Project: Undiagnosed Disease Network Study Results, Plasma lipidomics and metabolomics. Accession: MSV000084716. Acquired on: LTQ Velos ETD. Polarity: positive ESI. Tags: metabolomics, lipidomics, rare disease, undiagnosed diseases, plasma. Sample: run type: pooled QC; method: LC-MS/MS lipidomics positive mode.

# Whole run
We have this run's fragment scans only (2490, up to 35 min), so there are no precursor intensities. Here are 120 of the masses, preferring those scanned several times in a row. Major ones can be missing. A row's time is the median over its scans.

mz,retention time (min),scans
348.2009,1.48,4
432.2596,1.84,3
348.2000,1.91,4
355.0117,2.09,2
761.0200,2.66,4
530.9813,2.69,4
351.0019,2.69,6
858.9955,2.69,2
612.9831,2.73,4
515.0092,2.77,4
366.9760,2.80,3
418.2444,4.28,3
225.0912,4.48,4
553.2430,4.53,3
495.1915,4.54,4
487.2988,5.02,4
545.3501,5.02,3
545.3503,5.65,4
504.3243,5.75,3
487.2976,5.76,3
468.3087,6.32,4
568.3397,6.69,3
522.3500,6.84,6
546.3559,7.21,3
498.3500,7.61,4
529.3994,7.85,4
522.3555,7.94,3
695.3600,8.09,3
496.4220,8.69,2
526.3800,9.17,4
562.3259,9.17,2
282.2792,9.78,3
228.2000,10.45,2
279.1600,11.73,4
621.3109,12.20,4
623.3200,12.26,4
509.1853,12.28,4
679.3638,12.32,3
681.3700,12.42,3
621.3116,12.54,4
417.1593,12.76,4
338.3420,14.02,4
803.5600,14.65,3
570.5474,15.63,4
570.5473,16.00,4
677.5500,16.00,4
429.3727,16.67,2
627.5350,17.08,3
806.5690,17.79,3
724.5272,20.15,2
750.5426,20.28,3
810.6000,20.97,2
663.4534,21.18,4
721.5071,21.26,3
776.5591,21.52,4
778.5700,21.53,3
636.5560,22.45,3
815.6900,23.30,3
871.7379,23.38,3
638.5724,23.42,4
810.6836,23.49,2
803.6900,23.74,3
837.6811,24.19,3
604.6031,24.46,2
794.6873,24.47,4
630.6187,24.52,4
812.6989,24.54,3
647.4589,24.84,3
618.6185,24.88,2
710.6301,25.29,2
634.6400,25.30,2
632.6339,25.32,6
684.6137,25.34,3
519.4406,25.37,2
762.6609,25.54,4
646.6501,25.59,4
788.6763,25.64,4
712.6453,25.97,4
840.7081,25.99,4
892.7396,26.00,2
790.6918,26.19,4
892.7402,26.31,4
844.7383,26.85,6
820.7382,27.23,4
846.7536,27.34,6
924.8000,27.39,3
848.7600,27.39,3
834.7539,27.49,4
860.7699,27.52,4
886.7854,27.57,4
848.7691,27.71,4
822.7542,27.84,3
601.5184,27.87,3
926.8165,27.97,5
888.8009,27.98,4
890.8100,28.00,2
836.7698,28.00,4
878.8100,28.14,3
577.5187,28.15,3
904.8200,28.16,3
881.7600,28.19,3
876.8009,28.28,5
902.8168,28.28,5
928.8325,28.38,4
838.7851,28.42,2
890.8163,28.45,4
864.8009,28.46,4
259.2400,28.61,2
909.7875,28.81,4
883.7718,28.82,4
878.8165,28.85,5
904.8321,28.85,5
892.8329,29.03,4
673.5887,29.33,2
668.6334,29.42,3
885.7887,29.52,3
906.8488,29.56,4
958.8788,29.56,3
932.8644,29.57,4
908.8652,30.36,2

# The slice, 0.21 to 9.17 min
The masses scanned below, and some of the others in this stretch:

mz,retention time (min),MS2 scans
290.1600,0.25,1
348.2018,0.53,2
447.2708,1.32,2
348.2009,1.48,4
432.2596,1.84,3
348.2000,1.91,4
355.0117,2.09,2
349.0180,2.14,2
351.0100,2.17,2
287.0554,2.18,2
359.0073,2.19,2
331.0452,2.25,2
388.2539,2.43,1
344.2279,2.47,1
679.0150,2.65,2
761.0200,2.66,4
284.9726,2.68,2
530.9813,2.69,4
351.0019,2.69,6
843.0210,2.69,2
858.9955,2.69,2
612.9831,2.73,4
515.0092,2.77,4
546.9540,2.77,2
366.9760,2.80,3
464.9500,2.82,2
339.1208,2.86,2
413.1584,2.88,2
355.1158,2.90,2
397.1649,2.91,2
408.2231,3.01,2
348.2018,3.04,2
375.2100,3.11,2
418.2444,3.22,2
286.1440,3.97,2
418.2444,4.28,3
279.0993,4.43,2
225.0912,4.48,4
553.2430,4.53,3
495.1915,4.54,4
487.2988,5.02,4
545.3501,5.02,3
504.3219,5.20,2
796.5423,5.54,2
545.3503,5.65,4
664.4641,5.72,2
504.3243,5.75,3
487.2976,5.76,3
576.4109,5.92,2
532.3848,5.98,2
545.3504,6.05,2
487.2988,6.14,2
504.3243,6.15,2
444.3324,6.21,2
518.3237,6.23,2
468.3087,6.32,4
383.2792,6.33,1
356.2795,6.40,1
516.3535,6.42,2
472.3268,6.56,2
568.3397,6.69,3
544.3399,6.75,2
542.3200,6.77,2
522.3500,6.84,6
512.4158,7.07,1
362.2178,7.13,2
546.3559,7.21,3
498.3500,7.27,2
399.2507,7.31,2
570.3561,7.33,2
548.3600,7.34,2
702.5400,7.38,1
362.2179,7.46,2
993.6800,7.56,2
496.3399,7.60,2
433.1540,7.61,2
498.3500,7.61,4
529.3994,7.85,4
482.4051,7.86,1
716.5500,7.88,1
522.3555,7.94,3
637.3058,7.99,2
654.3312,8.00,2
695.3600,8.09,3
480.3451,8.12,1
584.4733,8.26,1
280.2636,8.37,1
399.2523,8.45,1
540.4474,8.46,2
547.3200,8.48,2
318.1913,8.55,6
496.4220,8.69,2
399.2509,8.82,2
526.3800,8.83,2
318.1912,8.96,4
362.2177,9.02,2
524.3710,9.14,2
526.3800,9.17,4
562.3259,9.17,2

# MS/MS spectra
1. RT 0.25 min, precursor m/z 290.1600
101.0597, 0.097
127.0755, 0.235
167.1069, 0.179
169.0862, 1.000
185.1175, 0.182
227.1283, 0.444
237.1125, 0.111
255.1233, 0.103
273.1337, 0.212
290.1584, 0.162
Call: Ion formula C13H24NO6+; adduct and structure open.
Assigned peaks: 290.1584: C13H24NO6+ (precursor); 273.1337: C13H21O6+; 255.1233: C13H19O5+; 237.1125: C13H17O4+; 227.1283: C12H19O4+; 185.1175: C10H17O3+; 169.0862: C9H13O3+; 167.1069: C10H15O2+; 127.0755: C7H11O2+; 101.0597: C5H9O2+

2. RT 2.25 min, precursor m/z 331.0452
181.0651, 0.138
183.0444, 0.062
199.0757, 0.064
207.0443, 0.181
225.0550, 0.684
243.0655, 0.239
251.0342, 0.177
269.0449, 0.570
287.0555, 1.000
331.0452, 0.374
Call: Level 4: C16H11O8+.
Assigned peaks: 331.0452: C16H11O8+ (precursor); 287.0555: C15H11O6+; 269.0449: C15H9O5+; 243.0655: C14H11O4+; 225.0550: C14H9O3+; 199.0757: C13H11O2+; 183.0444: C12H7O2+; 181.0651: C13H9O+

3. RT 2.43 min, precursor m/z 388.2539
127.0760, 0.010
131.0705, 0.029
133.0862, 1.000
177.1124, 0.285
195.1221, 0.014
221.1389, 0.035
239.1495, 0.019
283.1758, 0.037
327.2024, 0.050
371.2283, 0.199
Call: Octaethylene glycol, OCCOCCOCCOCCOCCOCCOCCOCCO; C16H34O9, [M+NH4]+. No standard was run. Likely class: Organooxygen compounds.
Assigned peaks: 371.2283: C16H35O9+; 327.2024: C14H31O8+ (piece *OCCOCCOCCOCCOCCOCCOCCO); 177.1124: C8H17O4+ (piece *CCOCCOCCOCCO); 133.0862: C6H13O3+ (piece *CCOCCOCCO)
Chance of each structure for C16H34O9 [M+NH4]+: Octaethylene glycol, OCCOCCOCCOCCOCCOCCOCCOCCO (0.92); something else (0.08)

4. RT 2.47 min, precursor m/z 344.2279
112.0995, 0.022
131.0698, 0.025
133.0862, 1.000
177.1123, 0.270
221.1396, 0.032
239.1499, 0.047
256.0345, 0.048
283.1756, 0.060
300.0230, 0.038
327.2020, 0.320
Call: heptaethylene glycol, OCCOCCOCCOCCOCCOCCOCCO; C14H30O8, [M+NH4]+. No standard was run. Likely class: Organooxygen compounds.
Assigned peaks: 327.2020: C14H31O8+; 283.1756: C12H27O7+ (piece *OCCOCCOCCOCCOCCOCCO); 239.1499: C10H23O6+ (piece *OCCOCCOCCOCCOCCO); 177.1123: C8H17O4+ (piece *CCOCCOCCOCCO); 133.0862: C6H13O3+ (piece *CCOCCOCCO)
Chance of each structure for C14H30O8 [M+NH4]+: heptaethylene glycol, OCCOCCOCCOCCOCCOCCOCCO (0.99); something else (0.01)

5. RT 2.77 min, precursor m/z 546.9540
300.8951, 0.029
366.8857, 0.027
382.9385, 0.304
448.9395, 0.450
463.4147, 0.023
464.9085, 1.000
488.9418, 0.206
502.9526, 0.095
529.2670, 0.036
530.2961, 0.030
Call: Likely inorganic or metal-containing ion.

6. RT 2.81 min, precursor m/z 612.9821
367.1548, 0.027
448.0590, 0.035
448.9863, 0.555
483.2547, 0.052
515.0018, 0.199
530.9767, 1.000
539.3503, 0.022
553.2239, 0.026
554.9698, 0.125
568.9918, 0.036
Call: Likely inorganic or metal-containing ion. A better scan would help confirm this.

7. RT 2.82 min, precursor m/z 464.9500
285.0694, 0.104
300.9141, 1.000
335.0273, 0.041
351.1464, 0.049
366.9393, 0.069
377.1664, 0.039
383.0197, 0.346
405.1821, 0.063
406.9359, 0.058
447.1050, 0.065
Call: Likely inorganic or metal-containing ion. A better scan would help confirm this.

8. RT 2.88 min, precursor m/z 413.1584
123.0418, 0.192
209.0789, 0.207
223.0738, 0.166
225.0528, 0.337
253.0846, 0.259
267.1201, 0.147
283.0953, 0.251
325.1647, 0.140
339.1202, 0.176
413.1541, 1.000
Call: Candidate ion formulas, none certain: C21H26NaO7+ 0.10. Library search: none.

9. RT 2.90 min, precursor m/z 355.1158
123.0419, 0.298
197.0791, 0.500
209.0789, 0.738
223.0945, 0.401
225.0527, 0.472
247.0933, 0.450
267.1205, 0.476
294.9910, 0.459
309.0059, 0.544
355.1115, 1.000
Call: Formula: undetermined. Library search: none.

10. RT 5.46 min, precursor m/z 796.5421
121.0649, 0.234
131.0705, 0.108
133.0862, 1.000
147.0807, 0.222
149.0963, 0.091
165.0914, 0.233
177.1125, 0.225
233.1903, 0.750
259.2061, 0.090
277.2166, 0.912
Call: C40H78NO14+; most likely C40H74O14 as [M+NH4]+. No structure assigned.
Assigned peaks: 277.2166: C18H29O2+; 259.2061: C18H27O+; 233.1903: C16H25O+; 177.1125: C8H17O4+; 165.0914: C10H13O2+; 149.0963: C10H13O+; 147.0807: C10H11O+; 133.0862: C6H13O3+; 131.0705: C6H11O3+; 121.0649: C8H9O+
Chance of each structure for C40H74O14 [M+NH4]+: Triton X-100.13, CC(C)(C)CC(C)(C)c1ccc(OCCOCCOCCOCCOCCOCCOCCOCCOCCOCCOCCOCCOCCO)cc1 (0.46); CCCCCCCCc1ccc(OCCOCCOCCOCCOCCOCCOCCOCCOCCOCCOCCOCCOCCO)cc1 (0.13); something else (0.41)

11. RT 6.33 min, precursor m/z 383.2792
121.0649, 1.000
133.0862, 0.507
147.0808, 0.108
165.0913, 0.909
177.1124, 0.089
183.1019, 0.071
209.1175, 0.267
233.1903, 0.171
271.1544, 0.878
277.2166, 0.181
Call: Ion formula C22H39O5+; adduct and structure open. Likely class: Benzene and substituted derivatives.
Assigned peaks: 277.2166: C18H29O2+; 271.1544: C14H23O5+; 233.1903: C16H25O+; 209.1175: C12H17O3+; 183.1019: C10H15O3+; 165.0913: C10H13O2+; 147.0808: C10H11O+; 121.0649: C8H9O+

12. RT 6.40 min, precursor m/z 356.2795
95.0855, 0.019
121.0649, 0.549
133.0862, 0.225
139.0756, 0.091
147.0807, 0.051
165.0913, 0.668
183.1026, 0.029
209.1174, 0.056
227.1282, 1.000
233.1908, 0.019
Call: Ion formula C20H38NO4+; adduct and structure open. Likely class: Benzene and substituted derivatives.
Assigned peaks: 227.1282: C12H19O4+; 165.0913: C10H13O2+; 147.0807: C10H11O+; 139.0756: C8H11O2+; 121.0649: C8H9O+

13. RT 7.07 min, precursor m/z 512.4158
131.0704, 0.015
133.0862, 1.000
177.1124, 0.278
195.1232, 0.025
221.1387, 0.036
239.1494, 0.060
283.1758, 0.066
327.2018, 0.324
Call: C26H58NO8+; most likely C26H54O8 as [M+NH4]+. No structure assigned. Likely class: Organooxygen compounds.
Assigned peaks: 327.2018: C14H31O8+; 283.1758: C12H27O7+; 239.1494: C10H23O6+; 177.1124: C8H17O4+; 133.0862: C6H13O3+
Chance of each structure for C26H54O8 [M+NH4]+: Dodecylheptaglycol, CCCCCCCCCCCCOCCOCCOCCOCCOCCOCCOCCO (0.38); CCCCCCCCCCC(C)OCCOCCOCCOCCOCCOCCOCCO (in silico) (0.04); CCCCCCCC(CCCC)OCCOCCOCCOCCOCCOCCOCCO (0.04); something else (0.54)

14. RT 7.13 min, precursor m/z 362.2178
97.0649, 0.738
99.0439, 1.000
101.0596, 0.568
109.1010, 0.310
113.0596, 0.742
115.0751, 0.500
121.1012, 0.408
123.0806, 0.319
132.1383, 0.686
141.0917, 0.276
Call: Ion formula C17H32NO7+; adduct and structure open.
Assigned peaks: 141.0917: C8H13O2+; 123.0806: C8H11O+; 121.1012: C9H13+; 115.0751: C6H11O2+; 113.0596: C6H9O2+; 109.1010: C8H13+; 101.0596: C5H9O2+; 99.0439: C5H7O2+; 97.0649: C6H9O+

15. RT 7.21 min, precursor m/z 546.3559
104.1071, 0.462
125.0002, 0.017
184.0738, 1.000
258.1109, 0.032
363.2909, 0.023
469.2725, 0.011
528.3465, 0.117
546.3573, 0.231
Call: LPC 20:3, C28H52NO7P, [M+H]+; lysophosphatidylcholine by its class-specific fragments. The chain is known only by its carbons and double bonds.
Assigned peaks: 546.3573: C28H53NO7P+ (precursor); 528.3465: C28H51NO6P+; 184.0738: C5H15NO4P+; 104.1071: C5H14NO+

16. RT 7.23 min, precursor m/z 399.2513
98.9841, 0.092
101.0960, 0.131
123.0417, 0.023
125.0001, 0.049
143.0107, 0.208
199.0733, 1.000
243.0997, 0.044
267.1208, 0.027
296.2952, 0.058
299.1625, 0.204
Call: Level 3: C18H39O7P | [M+H]+ | Tri(butoxyethyl)phosphate or isomer | CCCCOCCOP(=O)(OCCOCCCC)OCCOCCCC. Belongs to Organic acids and derivatives / Organic phosphoric acids and derivatives.
Assigned peaks: 299.1625: C12H28O6P+; 243.0997: C8H20O6P+; 199.0733: C6H16O5P+; 143.0107: C2H8O5P+; 125.0001: C2H6O4P+; 101.0960: C6H13O+; 98.9841: H4O4P+

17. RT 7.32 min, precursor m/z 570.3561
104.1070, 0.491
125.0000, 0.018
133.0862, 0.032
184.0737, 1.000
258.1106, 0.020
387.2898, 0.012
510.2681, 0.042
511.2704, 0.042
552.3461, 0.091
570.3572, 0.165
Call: Level 3: LPC 22:5 | C30H52NO7P | [M+H]+.
Assigned peaks: 570.3572: C30H53NO7P+ (precursor); 552.3461: C30H51NO6P+; 184.0737: C5H15NO4P+; 104.1070: C5H14NO+

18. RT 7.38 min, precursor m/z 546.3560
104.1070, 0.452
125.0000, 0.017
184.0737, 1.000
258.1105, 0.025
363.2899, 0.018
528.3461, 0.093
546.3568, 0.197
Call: [M+H]+ of LPC 20:3, C28H52NO7P (rule-based lipid annotation). Double-bond position and branching are not determined.
Assigned peaks: 546.3568: C28H53NO7P+ (precursor); 528.3461: C28H51NO6P+; 184.0737: C5H15NO4P+; 104.1070: C5H14NO+

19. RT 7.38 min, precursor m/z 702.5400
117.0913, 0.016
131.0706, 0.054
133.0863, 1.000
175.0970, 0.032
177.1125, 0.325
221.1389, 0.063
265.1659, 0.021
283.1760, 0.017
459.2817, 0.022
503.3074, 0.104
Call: C35H76NO12+; most likely C35H72O12 as [M+NH4]+. No structure assigned. Likely class: Organooxygen compounds.
Assigned peaks: 503.3074: C22H47O12+; 221.1389: C10H21O5+; 177.1125: C8H17O4+; 133.0863: C6H13O3+; 131.0706: C6H11O3+
Chance of each structure for C35H72O12 [M+NH4]+: CCCCCCCCCCCCCOCCOCCOCCOCCOCCOCCOCCOCCOCCOCCOCCO (0.26); CC(C)CCCCCCCCCCOCCOCCOCCOCCOCCOCCOCCOCCOCCOCCOCCO (0.11); something else (0.63)

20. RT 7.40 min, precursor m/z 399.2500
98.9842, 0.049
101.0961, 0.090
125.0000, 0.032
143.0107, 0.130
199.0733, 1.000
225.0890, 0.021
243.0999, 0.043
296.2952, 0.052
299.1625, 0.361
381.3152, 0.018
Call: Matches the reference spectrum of Tri(butoxyethyl)phosphate. Formula C18H39O7P, ion [M+H]+, structure CCCCOCCOP(=O)(OCCOCCCC)OCCOCCCC. (Organic acids and derivatives / Organic phosphoric acids and derivatives).
Assigned peaks: 299.1625: C12H28O6P+ (piece *OP(=O)(OCCOCCCC)OCCOCCCC); 243.0999: C8H20O6P+; 225.0890: C8H18O5P+; 199.0733: C6H16O5P+; 143.0107: C2H8O5P+; 125.0000: C2H6O4P+; 101.0961: C6H13O+ (piece *CCOCCCC); 98.9842: H4O4P+

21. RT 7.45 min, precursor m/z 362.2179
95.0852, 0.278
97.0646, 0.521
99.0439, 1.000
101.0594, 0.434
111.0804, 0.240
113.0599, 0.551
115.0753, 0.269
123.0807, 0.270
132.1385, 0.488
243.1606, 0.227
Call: Ion formula C17H32NO7+; adduct and structure open.
Assigned peaks: 243.1606: C13H23O4+; 123.0807: C8H11O+; 115.0753: C6H11O2+; 113.0599: C6H9O2+; 111.0804: C7H11O+; 101.0594: C5H9O2+; 99.0439: C5H7O2+; 97.0646: C6H9O+; 95.0852: C7H11+

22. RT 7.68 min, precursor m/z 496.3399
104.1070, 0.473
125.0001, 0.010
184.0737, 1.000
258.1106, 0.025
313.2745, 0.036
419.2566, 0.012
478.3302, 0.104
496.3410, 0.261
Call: Lipid: LPC 16:0 (C24H50NO7P, [M+H]+).
Assigned peaks: 496.3410: C24H51NO7P+ (precursor); 478.3302: C24H49NO6P+; 184.0737: C5H15NO4P+; 104.1070: C5H14NO+

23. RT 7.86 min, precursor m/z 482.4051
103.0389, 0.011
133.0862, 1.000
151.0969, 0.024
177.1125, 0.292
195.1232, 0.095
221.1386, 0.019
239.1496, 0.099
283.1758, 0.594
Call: C25H56NO7+; most likely C25H52O7 as [M+NH4]+. No structure assigned. Likely class: Organooxygen compounds.
Assigned peaks: 283.1758: C12H27O7+; 239.1496: C10H23O6+; 195.1232: C8H19O5+
Chance of each structure for C25H52O7 [M+NH4]+: CCCCCCCCCCCCCOCCOCCOCCOCCOCCOCCO (0.24); CCCCCCCCCCCC(C)OCCOCCOCCOCCOCCOCCO (in silico) (0.08); something else (0.68)

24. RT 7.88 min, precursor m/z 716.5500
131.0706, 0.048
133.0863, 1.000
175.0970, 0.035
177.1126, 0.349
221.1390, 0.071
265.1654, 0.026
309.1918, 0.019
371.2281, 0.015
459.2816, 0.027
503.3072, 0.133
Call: Tentatively CCCCCCCCCCCCCCOCCOCCOCCOCCOCCOCCOCCOCCOCCOCCOCCO or a related isomer (C36H74O12, [M+NH4]+). Likely class: Organooxygen compounds.
Assigned peaks: 503.3072: C22H47O12+; 221.1390: C10H21O5+; 177.1126: C8H17O4+; 133.0863: C6H13O3+; 131.0706: C6H11O3+

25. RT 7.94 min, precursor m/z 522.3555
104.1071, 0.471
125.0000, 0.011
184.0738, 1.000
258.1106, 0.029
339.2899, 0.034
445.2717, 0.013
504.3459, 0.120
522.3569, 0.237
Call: Lipid: LPC 18:1 (C26H52NO7P, [M+H]+).
Assigned peaks: 522.3569: C26H53NO7P+ (precursor); 504.3459: C26H51NO6P+; 184.0738: C5H15NO4P+; 104.1071: C5H14NO+

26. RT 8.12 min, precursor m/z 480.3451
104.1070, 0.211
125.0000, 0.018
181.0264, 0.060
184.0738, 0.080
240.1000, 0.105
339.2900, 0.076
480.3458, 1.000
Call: C24H51NO6P+; most likely C24H50NO6P as [M+H]+. No structure assigned. Likely class: Glycerophospholipids.
Assigned peaks: 480.3458: C24H51NO6P+ (precursor); 339.2900: C21H39O3+; 240.1000: C8H19NO5P+; 184.0738: C5H15NO4P+; 181.0264: C5H10O5P+; 125.0000: C2H6O4P+; 104.1070: C5H14NO+

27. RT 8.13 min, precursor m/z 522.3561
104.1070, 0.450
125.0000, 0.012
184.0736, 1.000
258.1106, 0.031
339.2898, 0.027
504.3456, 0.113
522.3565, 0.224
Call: LPC 18:1, C26H52NO7P, [M+H]+; lysophosphatidylcholine by its class-specific fragments.
Assigned peaks: 522.3565: C26H53NO7P+ (precursor); 504.3456: C26H51NO6P+; 184.0736: C5H15NO4P+; 104.1070: C5H14NO+

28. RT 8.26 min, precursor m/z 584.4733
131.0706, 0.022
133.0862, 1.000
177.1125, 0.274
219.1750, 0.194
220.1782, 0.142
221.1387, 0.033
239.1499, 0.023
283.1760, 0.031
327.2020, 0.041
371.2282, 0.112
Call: C30H66NO9+; most likely C30H62O9 as [M+NH4]+. No structure assigned. Likely class: Organooxygen compounds.
Assigned peaks: 371.2282: C16H35O9+; 327.2020: C14H31O8+; 219.1750: C15H23O+; 177.1125: C8H17O4+; 133.0862: C6H13O3+
Chance of each structure for C30H62O9 [M+NH4]+: CCCCCCCCCCCCCCOCCOCCOCCOCCOCCOCCOCCOCCO (0.50); something else (0.50)

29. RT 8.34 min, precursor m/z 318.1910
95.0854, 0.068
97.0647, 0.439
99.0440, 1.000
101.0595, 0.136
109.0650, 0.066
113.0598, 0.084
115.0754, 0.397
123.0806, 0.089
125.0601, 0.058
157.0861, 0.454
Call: Ion formula C15H28NO6+; adduct and structure open.
Assigned peaks: 157.0861: C8H13O3+; 125.0601: C7H9O2+; 123.0806: C8H11O+; 115.0754: C6H11O2+; 113.0598: C6H9O2+; 109.0650: C7H9O+; 101.0595: C5H9O2+; 99.0440: C5H7O2+; 97.0647: C6H9O+; 95.0854: C7H11+

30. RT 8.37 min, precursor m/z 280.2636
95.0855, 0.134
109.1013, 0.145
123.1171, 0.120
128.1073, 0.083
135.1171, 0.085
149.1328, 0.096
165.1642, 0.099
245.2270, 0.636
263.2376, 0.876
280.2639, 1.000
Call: Ion formula C18H34NO+; adduct and structure open. Likely class: Fatty Acyls.
Assigned peaks: 280.2639: C18H34NO+ (precursor); 263.2376: C18H31O+; 245.2270: C18H29+; 165.1642: C12H21+; 149.1328: C11H17+; 135.1171: C10H15+; 128.1073: C7H14NO+; 123.1171: C9H15+; 109.1013: C8H13+; 95.0855: C7H11+

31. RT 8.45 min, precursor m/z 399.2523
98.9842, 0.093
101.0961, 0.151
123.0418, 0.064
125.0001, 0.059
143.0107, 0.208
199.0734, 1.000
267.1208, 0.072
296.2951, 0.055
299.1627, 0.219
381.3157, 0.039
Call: Formula C18H39O7P, ion [M+H]+. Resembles Tri(butoxyethyl)phosphate (CCCCOCCOP(=O)(OCCOCCCC)OCCOCCCC) but not peak for peak; possibly an isomer. Compound class: Organic acids and derivatives / Organic phosphoric acids and derivatives.
Assigned peaks: 299.1627: C12H28O6P+; 199.0734: C6H16O5P+; 143.0107: C2H8O5P+; 125.0001: C2H6O4P+; 101.0961: C6H13O+; 98.9842: H4O4P+

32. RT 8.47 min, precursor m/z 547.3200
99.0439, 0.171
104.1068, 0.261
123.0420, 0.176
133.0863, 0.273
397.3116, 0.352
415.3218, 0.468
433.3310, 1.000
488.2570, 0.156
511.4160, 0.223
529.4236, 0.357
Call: By mass alone: 133.0863 C6H13O3+, 104.1068 C5H14NO+. Formula: undetermined. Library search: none.

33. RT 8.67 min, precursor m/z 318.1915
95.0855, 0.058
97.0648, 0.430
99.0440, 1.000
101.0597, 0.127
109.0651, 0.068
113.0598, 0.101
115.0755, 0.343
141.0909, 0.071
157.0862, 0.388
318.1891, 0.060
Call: C15H28NO6+; most likely C15H24O6 as [M+NH4]+. No structure assigned.
Assigned peaks: 318.1891: C15H28NO6+ (precursor); 157.0862: C8H13O3+; 141.0909: C8H13O2+; 115.0755: C6H11O2+; 113.0598: C6H9O2+; 109.0651: C7H9O+; 101.0597: C5H9O2+; 99.0440: C5H7O2+; 97.0648: C6H9O+; 95.0855: C7H11+

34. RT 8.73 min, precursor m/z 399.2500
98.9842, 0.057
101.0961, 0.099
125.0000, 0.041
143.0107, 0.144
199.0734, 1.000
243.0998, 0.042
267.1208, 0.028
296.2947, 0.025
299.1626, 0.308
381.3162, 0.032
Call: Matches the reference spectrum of Tri(butoxyethyl)phosphate. Formula C18H39O7P, ion [M+H]+, structure CCCCOCCOP(=O)(OCCOCCCC)OCCOCCCC. Belongs to Organic acids and derivatives / Organic phosphoric acids and derivatives.
Assigned peaks: 299.1626: C12H28O6P+ (piece *OP(=O)(OCCOCCCC)OCCOCCCC); 243.0998: C8H20O6P+; 199.0734: C6H16O5P+; 143.0107: C2H8O5P+; 125.0000: C2H6O4P+; 101.0961: C6H13O+ (piece *CCOCCCC); 98.9842: H4O4P+

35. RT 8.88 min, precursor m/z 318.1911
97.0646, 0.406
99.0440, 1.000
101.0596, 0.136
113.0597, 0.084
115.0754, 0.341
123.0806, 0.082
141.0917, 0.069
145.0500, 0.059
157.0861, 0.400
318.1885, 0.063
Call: Ion formula C15H28NO6+; adduct and structure open.
Assigned peaks: 318.1885: C15H28NO6+ (precursor); 157.0861: C8H13O3+; 145.0500: C6H9O4+; 141.0917: C8H13O2+; 123.0806: C8H11O+; 115.0754: C6H11O2+; 113.0597: C6H9O2+; 101.0596: C5H9O2+; 99.0440: C5H7O2+; 97.0646: C6H9O+

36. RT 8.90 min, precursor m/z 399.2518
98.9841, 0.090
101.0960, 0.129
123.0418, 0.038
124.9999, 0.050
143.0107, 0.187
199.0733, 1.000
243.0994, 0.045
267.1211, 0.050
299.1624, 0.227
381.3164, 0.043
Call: C18H39O7P, [M+H]+: Tri(butoxyethyl)phosphate or an isomer (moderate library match). CCCCOCCOP(=O)(OCCOCCCC)OCCOCCCC. (Organic phosphoric acids and derivatives).
Assigned peaks: 299.1624: C12H28O6P+; 243.0994: C8H20O6P+; 199.0733: C6H16O5P+; 143.0107: C2H8O5P+; 124.9999: C2H6O4P+; 101.0960: C6H13O+; 98.9841: H4O4P+

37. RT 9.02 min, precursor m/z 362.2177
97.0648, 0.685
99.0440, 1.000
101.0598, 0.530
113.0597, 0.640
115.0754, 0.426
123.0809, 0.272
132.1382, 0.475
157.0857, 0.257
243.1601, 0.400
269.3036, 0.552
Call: Ion formula C17H32NO7+; adduct and structure open.
Assigned peaks: 243.1601: C13H23O4+; 157.0857: C8H13O3+; 123.0809: C8H11O+; 115.0754: C6H11O2+; 113.0597: C6H9O2+; 101.0598: C5H9O2+; 99.0440: C5H7O2+; 97.0648: C6H9O+

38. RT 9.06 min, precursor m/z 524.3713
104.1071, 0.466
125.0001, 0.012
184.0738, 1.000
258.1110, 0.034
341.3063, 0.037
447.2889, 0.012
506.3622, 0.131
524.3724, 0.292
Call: lysophosphatidylcholine; LPC 18:0; C26H54NO7P; [M+H]+. Branching and the place of the chain on the backbone are not determined.
Assigned peaks: 524.3724: C26H55NO7P+ (precursor); 506.3622: C26H53NO6P+; 184.0738: C5H15NO4P+; 104.1071: C5H14NO+

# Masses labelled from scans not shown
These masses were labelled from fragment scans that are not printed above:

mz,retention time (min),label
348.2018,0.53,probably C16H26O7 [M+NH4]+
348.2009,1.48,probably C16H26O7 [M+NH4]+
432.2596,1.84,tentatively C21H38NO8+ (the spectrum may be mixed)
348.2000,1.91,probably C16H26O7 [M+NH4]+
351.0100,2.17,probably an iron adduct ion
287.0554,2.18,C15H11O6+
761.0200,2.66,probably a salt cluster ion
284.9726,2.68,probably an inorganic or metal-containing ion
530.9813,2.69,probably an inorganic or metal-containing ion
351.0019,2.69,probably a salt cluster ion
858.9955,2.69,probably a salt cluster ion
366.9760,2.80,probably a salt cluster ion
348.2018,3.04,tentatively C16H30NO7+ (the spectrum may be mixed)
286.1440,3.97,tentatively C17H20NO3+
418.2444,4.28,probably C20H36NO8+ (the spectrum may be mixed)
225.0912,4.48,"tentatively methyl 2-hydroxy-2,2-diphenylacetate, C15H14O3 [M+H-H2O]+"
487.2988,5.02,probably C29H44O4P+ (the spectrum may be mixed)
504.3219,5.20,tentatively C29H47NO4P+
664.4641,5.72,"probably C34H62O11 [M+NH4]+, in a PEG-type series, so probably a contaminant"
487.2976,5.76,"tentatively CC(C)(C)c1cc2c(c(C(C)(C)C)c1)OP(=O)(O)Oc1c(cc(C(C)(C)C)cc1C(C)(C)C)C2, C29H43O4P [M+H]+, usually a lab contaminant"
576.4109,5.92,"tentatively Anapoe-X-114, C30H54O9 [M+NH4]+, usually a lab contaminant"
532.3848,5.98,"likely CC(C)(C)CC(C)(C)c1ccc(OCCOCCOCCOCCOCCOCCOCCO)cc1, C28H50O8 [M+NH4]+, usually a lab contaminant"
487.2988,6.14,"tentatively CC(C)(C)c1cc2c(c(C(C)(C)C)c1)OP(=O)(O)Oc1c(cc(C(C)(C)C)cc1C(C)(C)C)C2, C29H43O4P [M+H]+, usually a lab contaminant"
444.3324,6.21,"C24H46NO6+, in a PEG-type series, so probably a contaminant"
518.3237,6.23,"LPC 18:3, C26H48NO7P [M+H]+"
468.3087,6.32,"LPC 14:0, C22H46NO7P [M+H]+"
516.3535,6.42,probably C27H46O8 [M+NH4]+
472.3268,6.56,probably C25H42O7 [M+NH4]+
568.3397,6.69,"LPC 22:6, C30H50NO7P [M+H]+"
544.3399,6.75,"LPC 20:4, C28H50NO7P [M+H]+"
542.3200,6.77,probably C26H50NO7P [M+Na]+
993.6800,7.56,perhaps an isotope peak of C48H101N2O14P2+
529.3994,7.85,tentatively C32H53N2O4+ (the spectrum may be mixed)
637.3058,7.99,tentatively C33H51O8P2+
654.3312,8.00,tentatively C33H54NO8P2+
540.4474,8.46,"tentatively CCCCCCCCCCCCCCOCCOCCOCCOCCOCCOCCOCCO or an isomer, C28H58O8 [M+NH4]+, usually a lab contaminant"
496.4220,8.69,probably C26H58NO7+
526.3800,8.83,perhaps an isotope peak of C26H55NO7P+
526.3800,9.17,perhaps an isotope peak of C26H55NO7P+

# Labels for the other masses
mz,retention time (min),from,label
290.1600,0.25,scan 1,C13H24NO6+
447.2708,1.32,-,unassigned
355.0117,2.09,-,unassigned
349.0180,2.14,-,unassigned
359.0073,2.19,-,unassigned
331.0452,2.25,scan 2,C16H11O8+
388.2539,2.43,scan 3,"Octaethylene glycol, C16H34O9 [M+NH4]+, usually a lab contaminant"
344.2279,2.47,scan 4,"heptaethylene glycol, C14H30O8 [M+NH4]+, usually a lab contaminant"
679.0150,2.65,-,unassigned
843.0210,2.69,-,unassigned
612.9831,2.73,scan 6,probably an inorganic or metal-containing ion
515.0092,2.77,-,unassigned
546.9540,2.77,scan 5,probably an inorganic or metal-containing ion
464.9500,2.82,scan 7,probably an inorganic or metal-containing ion
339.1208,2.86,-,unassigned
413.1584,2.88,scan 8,unassigned
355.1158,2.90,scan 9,unassigned
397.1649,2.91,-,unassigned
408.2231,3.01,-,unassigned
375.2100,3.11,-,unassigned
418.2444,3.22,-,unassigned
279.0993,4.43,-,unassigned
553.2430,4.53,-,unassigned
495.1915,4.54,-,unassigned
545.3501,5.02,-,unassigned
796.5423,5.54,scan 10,"probably C40H74O14 [M+NH4]+, in a PEG-type series, so probably a contaminant"
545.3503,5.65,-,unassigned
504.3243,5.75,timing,"probably [M+NH4]+ of the molecule that gives 487.2976 (C29H43O4P), usually a lab contaminant"
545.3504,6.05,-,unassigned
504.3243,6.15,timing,"probably [M+NH4]+ of the molecule that gives 487.2988 (C29H43O4P), usually a lab contaminant"
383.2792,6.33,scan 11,C22H39O5+
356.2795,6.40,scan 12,"C20H38NO4+, in a PEG-type series, so probably a contaminant"
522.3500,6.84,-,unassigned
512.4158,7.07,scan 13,probably C26H54O8 [M+NH4]+
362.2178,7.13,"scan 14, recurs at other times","C17H32NO7+ (perhaps background, or a peak's tail)"
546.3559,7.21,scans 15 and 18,"LPC 20:3, C28H52NO7P [M+H]+"
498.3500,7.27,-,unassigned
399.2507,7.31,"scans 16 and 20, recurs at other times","putatively Tri(butoxyethyl)phosphate, C18H39O7P [M+H]+, usually a lab contaminant (perhaps background, or a peak's tail)"
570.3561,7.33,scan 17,"LPC 22:5, C30H52NO7P [M+H]+"
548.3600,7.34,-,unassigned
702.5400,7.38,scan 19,probably C35H72O12 [M+NH4]+
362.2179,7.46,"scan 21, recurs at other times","C17H32NO7+ (perhaps background, or a peak's tail)"
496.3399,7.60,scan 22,"LPC 16:0, C24H50NO7P [M+H]+"
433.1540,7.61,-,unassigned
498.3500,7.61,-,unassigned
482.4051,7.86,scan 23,probably C25H52O7 [M+NH4]+
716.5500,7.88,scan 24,"tentatively CCCCCCCCCCCCCCOCCOCCOCCOCCOCCOCCOCCOCCOCCOCCOCCO or an isomer, C36H74O12 [M+NH4]+, usually a lab contaminant"
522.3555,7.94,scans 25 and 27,"LPC 18:1, C26H52NO7P [M+H]+"
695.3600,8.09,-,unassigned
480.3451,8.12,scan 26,probably C24H50NO6P [M+H]+
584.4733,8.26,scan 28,probably C30H62O9 [M+NH4]+
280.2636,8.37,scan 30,C18H34NO+
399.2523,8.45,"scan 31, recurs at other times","tentatively Tri(butoxyethyl)phosphate or an isomer, C18H39O7P [M+H]+, usually a lab contaminant (perhaps background, or a peak's tail)"
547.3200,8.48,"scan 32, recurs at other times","unassigned (perhaps background, or a peak's tail)"
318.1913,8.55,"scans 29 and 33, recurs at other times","probably C15H24O6 [M+NH4]+ (perhaps background, or a peak's tail)"
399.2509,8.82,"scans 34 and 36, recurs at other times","putatively Tri(butoxyethyl)phosphate, C18H39O7P [M+H]+, usually a lab contaminant (perhaps background, or a peak's tail)"
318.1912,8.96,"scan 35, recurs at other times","C15H28NO6+ (perhaps background, or a peak's tail)"
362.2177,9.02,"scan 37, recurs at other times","C17H32NO7+ (perhaps background, or a peak's tail)"
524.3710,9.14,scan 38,"LPC 18:0, C26H54NO7P [M+H]+"
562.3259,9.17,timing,probably [M+K]+ of the molecule that gives 524.3710 (LPC 18:0)

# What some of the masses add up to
- At 5.76 min, 2 masses probably come from one molecule, tentatively CC(C)(C)c1cc2c(c(C(C)(C)C)c1)OP(=O)(O)Oc1c(cc(C(C)(C)C)cc1C(C)(C)C)C2 (C29H43O4P), usually a lab contaminant: 487.2976 [M+H]+ and 504.3243 [M+NH4]+.
- At 6.14 min, 2 masses probably come from one molecule, tentatively CC(C)(C)c1cc2c(c(C(C)(C)C)c1)OP(=O)(O)Oc1c(cc(C(C)(C)C)cc1C(C)(C)C)C2 (C29H43O4P), usually a lab contaminant: 487.2988 [M+H]+ and 504.3243 [M+NH4]+.
- At 9.14 min, 2 masses probably come from one molecule, LPC 18:0 (C26H54NO7P): 524.3710 [M+H]+ and 562.3259 [M+K]+.